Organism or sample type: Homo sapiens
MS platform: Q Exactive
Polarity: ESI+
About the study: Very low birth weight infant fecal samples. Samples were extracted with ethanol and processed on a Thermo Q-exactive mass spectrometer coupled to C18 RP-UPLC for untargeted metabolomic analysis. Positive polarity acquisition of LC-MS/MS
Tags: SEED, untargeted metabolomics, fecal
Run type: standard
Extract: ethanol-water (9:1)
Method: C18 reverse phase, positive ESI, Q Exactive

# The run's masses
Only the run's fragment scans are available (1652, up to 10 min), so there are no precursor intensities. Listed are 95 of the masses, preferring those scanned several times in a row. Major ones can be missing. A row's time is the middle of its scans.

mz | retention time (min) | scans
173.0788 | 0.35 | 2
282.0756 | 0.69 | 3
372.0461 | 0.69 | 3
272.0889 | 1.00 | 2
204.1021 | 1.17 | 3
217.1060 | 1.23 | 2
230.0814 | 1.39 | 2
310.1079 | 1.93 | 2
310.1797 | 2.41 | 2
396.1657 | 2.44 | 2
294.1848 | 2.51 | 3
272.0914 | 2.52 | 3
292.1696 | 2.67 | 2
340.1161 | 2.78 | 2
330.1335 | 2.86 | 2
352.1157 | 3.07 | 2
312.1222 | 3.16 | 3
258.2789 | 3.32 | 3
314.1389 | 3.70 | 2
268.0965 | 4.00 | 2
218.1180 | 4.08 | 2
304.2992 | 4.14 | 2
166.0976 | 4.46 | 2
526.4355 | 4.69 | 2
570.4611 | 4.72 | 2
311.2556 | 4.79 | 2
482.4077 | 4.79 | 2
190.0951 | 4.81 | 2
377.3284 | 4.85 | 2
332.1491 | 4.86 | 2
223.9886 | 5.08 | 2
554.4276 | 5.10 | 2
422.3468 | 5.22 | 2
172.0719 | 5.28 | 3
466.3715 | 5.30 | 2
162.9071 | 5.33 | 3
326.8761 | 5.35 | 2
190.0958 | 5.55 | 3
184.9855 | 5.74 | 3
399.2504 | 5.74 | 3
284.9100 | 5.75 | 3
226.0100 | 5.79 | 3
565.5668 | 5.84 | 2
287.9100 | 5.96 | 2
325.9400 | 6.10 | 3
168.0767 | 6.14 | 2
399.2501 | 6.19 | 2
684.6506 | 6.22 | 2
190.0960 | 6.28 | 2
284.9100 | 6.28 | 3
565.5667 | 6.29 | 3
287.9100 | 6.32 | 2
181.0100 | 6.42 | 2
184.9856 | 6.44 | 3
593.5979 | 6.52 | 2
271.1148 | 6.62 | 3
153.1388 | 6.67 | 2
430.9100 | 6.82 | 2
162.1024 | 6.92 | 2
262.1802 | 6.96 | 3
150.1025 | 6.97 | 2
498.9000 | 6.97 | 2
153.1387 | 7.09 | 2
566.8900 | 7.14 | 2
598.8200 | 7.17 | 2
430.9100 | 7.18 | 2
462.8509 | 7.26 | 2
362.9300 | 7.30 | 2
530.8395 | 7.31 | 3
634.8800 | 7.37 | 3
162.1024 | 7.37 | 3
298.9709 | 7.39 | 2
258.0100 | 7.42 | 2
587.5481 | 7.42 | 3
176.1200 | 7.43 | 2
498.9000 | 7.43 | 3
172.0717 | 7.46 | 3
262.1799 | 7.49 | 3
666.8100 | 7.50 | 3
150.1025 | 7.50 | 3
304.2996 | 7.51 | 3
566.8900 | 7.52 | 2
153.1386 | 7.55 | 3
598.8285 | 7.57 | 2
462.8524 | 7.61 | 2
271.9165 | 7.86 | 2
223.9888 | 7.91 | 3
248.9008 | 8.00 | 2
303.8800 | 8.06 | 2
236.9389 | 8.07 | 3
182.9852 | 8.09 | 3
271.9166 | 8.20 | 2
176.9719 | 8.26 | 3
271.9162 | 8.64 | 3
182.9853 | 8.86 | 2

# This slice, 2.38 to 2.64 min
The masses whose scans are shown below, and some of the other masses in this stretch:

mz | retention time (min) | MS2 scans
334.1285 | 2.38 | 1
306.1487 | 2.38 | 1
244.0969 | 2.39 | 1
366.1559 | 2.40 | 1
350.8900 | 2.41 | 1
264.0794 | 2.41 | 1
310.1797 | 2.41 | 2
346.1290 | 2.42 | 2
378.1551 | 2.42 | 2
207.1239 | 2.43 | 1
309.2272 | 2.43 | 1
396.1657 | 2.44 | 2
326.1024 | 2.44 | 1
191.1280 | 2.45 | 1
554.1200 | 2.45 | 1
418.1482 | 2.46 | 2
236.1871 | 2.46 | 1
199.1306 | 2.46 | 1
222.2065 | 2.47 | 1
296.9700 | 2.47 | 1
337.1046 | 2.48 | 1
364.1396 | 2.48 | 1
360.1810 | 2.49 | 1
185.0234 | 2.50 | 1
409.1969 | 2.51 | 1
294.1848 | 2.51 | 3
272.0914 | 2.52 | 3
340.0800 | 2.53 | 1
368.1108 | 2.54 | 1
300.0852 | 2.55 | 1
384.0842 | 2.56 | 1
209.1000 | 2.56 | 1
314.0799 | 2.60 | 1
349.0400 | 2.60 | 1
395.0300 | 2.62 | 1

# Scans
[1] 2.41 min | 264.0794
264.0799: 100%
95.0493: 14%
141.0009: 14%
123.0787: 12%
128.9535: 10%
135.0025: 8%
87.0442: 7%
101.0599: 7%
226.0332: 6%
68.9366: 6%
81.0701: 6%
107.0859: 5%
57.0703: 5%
Tentatively N-(4,6-dimethylpyrimidin-2-yl)benzenesulfonamide, Cc1cc(C)nc(NS(=O)(=O)c2ccccc2)n1 (C12H13N3O2S, [M+H]+). Likely class: Benzene and substituted derivatives. This scan alone may not settle the call.
Peaks: 264.0799 C12H14N3O2S+ precursor | 141.0009 C6H5O2S+ | 123.0787 C6H9N3+• | 107.0859 C8H11+ | 101.0599 C5H9O2+ | 95.0493 C6H7O+ | 87.0442 C4H7O2+ | 81.0701 C6H9+ | 57.0703 C4H9+
Possible structures for C12H13N3O2S [M+H]+ (probability): N-(4,6-dimethylpyrimidin-2-yl)benzenesulfonamide, Cc1cc(C)nc(NS(=O)(=O)c2ccccc2)n1, p=62% | other, p=38%

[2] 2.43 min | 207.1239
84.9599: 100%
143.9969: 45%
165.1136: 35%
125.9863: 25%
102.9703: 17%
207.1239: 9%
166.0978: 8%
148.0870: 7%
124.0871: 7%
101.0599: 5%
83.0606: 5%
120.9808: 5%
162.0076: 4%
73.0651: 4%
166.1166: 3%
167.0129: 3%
Ion formula probably C10H15N4O+. The call may need more than this one scan. Much of the strong signal is not assigned to this ion.

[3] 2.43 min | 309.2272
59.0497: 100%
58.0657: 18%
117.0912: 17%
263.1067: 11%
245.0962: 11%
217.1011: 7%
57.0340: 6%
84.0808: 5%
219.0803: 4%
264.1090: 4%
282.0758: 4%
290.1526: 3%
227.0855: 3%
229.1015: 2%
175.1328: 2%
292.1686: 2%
C15H33O6+; most likely C15H32O6 as [M+H]+. No structure assigned. Likely class: Organooxygen compounds. This scan alone may not settle the call.
Peaks: 117.0912 C6H13O2+ | 59.0497 C3H7O+ | 57.0340 C3H5O+

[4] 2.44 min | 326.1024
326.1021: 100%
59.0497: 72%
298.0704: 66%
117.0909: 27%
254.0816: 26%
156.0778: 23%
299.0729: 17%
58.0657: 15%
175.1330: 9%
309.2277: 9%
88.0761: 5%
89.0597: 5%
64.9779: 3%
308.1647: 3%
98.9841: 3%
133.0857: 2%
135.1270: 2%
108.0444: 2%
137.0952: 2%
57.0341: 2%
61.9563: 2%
C18H16NO5+; most likely C18H15NO5 as [M+H]+. No structure assigned. This scan alone may not settle the call.
Peaks: 326.1021 C18H16NO5+ precursor | 298.0704 C16H12NO5+ loss of C2H4 | 254.0816 C15H12NO3+ loss of C3H4O2 | 59.0497 C3H7O+ | 58.0657 C3H8N+

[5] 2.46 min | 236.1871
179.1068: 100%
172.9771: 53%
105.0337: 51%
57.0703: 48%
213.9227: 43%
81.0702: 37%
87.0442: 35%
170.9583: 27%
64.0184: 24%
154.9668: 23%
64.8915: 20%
Low-mass fragments fit 57.0703 C4H9+.

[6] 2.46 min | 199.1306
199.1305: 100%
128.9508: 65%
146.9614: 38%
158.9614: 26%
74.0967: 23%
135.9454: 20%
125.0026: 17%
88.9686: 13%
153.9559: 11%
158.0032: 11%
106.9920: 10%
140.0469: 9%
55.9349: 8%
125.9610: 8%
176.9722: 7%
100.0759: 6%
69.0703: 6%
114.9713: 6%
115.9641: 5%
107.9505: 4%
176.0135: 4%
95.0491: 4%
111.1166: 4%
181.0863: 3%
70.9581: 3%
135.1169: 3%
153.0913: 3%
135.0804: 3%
Low-mass fragments fit 74.0967 C4H12N+.

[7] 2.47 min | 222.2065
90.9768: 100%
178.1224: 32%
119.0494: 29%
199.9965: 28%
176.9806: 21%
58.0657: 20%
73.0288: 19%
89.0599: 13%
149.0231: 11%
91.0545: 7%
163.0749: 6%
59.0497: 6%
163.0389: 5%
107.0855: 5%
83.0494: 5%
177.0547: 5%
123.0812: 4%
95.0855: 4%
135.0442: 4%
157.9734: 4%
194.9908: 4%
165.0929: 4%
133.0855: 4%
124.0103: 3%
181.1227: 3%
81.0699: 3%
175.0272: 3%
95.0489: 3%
Unknown.

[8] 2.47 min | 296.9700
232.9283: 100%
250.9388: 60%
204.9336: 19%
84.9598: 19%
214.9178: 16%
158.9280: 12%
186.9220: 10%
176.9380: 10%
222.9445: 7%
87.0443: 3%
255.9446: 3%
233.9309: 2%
Reads as inorganic or metal-containing ion.

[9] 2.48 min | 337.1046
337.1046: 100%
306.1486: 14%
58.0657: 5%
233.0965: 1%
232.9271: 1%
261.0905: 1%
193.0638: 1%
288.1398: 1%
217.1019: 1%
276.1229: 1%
Ion formula probably C18H18NaO5+. This scan alone may not settle the call.

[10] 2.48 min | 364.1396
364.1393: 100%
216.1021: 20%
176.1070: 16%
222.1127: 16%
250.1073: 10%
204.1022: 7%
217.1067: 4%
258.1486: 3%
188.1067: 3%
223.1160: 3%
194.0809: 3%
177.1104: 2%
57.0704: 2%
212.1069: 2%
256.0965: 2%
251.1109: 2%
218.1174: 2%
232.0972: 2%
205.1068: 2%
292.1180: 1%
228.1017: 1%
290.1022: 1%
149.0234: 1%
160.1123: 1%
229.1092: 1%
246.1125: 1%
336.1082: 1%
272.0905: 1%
Ion formula probably C18H22NO7+. This scan alone may not settle the call.
Peaks: 364.1393 C18H22NO7+ precursor | 292.1180 C15H18NO5+ loss of C3H4O2 | 290.1022 C15H16NO5+ loss of C3H6O2 | 258.1486 C16H20NO2+ | 256.0965 C15H14NO3+ | 250.1073 C13H16NO4+ | 232.0972 C13H14NO3+ | 228.1017 C14H14NO2+ | 222.1127 C12H16NO3+ | 218.1174 C13H16NO2+ | 216.1021 C13H14NO2+ | 212.1069 C14H14NO+ | 204.1022 C12H14NO2+ | 194.0809 C10H12NO3+ | 188.1067 C12H14NO+ | 176.1070 C11H14NO+ | 160.1123 C11H14N+ | 149.0234 C8H5O3+ | 57.0704 C4H9+

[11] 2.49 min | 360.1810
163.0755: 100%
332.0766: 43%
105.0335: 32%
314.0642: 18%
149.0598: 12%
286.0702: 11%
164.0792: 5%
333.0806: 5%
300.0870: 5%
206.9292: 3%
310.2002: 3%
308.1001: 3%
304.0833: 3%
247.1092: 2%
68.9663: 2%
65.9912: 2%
C20H26NO5+; most likely C20H22O5 as [M+NH4]+. No structure assigned. Likely class: Benzene and substituted derivatives.
Peaks: 163.0755 C10H11O2+ | 149.0598 C9H9O2+ | 105.0335 C7H5O+
Possible structures for C20H22O5 [M+NH4]+ (probability): Di(propylene glycol) dibenzoate, CC(COCC(C)OC(=O)c1ccccc1)OC(=O)c1ccccc1, p=27% | 3-(3-benzoyloxypropoxy)propyl benzoate, O=C(OCCCOCCCOC(=O)c1ccccc1)c1ccccc1, p=14% | 2-(2-benzoyloxypropoxy)propyl benzoate, CC(COC(=O)c1ccccc1)OCC(C)OC(=O)c1ccccc1, p=13% | 2-(1-benzoyloxypropan-2-yloxy)propyl benzoate, CC(COC(=O)c1ccccc1)OC(C)COC(=O)c1ccccc1, p=6% | 1-(1-benzoyloxypropoxy)propyl benzoate, CCC(OC(=O)c1ccccc1)OC(CC)OC(=O)c1ccccc1, p=4% | other, p=36%

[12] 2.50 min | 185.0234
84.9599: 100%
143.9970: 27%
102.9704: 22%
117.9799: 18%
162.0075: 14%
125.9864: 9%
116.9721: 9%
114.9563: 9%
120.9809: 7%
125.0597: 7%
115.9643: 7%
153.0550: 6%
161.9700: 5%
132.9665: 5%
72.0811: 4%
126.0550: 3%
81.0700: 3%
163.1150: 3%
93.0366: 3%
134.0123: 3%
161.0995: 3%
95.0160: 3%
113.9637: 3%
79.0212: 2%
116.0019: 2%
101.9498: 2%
Reads as inorganic or metal-containing ion.

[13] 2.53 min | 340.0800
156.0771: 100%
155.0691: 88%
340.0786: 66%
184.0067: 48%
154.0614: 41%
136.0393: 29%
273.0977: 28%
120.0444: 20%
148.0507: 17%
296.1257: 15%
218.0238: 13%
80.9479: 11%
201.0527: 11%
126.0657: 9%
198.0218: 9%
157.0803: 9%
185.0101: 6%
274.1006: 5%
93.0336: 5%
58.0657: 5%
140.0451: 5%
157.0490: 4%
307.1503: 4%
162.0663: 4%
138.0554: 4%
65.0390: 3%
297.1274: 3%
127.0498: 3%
C13H15N4O5S+; most likely C13H14N4O5S as [M+H]+. No structure assigned. The selected precursor is its M+1 isotope peak.

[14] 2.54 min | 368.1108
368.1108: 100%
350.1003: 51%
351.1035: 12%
Ion formula probably C18H19NNaO6+.
Peaks: 368.1108 C18H19NNaO6+ precursor | 350.1003 C18H17NNaO5+ loss of H2O

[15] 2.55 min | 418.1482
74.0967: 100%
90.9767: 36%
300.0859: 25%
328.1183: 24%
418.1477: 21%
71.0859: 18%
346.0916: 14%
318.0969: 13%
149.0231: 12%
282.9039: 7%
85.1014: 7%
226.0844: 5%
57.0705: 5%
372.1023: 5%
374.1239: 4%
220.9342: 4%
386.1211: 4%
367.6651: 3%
Low-mass fragments fit 85.1014 C6H13+, 74.0967 C4H12N+, 71.0859 C5H11+, 57.0705 C4H9+.

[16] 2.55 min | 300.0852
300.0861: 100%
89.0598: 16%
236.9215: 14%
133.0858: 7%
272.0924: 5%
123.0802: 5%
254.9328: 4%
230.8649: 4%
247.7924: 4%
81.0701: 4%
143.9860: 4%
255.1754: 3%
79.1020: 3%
Low-mass fragments fit 89.0598 C4H9O2+, 81.0701 C6H9+.

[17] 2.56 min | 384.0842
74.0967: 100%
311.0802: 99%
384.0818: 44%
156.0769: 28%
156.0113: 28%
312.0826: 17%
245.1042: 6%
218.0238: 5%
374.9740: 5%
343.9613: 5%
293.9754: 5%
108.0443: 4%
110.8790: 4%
Ion formula probably C18H19KNO6+. Another ion of the same compound would help confirm this.

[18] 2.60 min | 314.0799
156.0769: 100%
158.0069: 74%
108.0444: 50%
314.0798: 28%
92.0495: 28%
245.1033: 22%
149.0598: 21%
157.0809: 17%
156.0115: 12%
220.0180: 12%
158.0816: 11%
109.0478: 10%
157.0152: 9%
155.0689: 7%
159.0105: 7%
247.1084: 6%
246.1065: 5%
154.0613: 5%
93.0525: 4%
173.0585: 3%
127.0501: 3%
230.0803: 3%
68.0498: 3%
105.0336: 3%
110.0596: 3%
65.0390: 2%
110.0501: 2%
Low-mass fragments fit 92.0495 C6H6N+. Tentative formulas, best first: C12H16N3O5S+, score 0.33.

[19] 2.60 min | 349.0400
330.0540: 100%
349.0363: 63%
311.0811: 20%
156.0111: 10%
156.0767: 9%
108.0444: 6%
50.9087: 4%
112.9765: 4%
Ion formula probably C12H14KN4O4S+. Much of the strong signal is not assigned to this ion.

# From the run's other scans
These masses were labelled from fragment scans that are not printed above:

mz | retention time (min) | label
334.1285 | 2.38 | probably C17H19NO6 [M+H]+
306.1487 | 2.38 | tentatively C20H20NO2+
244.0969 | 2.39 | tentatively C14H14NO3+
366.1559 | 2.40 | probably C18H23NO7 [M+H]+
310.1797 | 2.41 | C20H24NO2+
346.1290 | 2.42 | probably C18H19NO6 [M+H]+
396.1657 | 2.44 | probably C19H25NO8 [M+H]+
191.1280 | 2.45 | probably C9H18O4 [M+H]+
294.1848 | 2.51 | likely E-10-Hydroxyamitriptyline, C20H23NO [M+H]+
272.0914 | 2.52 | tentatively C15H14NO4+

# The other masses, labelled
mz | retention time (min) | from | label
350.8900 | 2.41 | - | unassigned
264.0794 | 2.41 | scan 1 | tentatively N-(4,6-dimethylpyrimidin-2-yl)benzenesulfonamide, C12H13N3O2S [M+H]+, often an added standard
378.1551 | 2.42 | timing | probably [M+H-H2O]+ of the molecule that gives 396.1657 (C19H25NO8)
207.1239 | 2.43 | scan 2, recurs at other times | tentatively C10H15N4O+ (the spectrum may be mixed) (perhaps background, or a peak's tail)
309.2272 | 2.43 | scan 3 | probably C15H32O6 [M+H]+
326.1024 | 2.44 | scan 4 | probably C18H15NO5 [M+H]+
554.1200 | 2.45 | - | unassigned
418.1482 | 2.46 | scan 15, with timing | probably [M+Na]+ of the molecule that gives 396.1657 (C19H25NO8)
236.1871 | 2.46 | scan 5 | unassigned
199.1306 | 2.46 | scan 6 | unassigned
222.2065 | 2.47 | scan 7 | unassigned
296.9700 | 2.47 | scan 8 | probably an inorganic or metal-containing ion
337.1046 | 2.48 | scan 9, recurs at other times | tentatively C18H18NaO5+ (perhaps background, or a peak's tail)
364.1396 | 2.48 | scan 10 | tentatively C18H22NO7+
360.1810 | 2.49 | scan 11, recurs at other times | probably C20H22O5 [M+NH4]+ (perhaps background, or a peak's tail)
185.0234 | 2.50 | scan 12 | probably an inorganic or metal-containing ion
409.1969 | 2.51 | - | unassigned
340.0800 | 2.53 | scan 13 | perhaps an isotope peak of C13H15N4O5S+
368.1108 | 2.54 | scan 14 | tentatively C18H19NNaO6+
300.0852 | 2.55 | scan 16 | unassigned
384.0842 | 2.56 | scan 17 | tentatively C18H19KNO6+
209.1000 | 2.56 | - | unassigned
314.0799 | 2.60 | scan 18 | unassigned
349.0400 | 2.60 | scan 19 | tentatively C12H14KN4O4S+ (the spectrum may be mixed)
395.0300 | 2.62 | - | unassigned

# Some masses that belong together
- At 2.44 min, 3 masses probably come from one molecule, C19H25NO8: 396.1657 [M+H]+, 418.1482 [M+Na]+ and 378.1551 [M+H-H2O]+.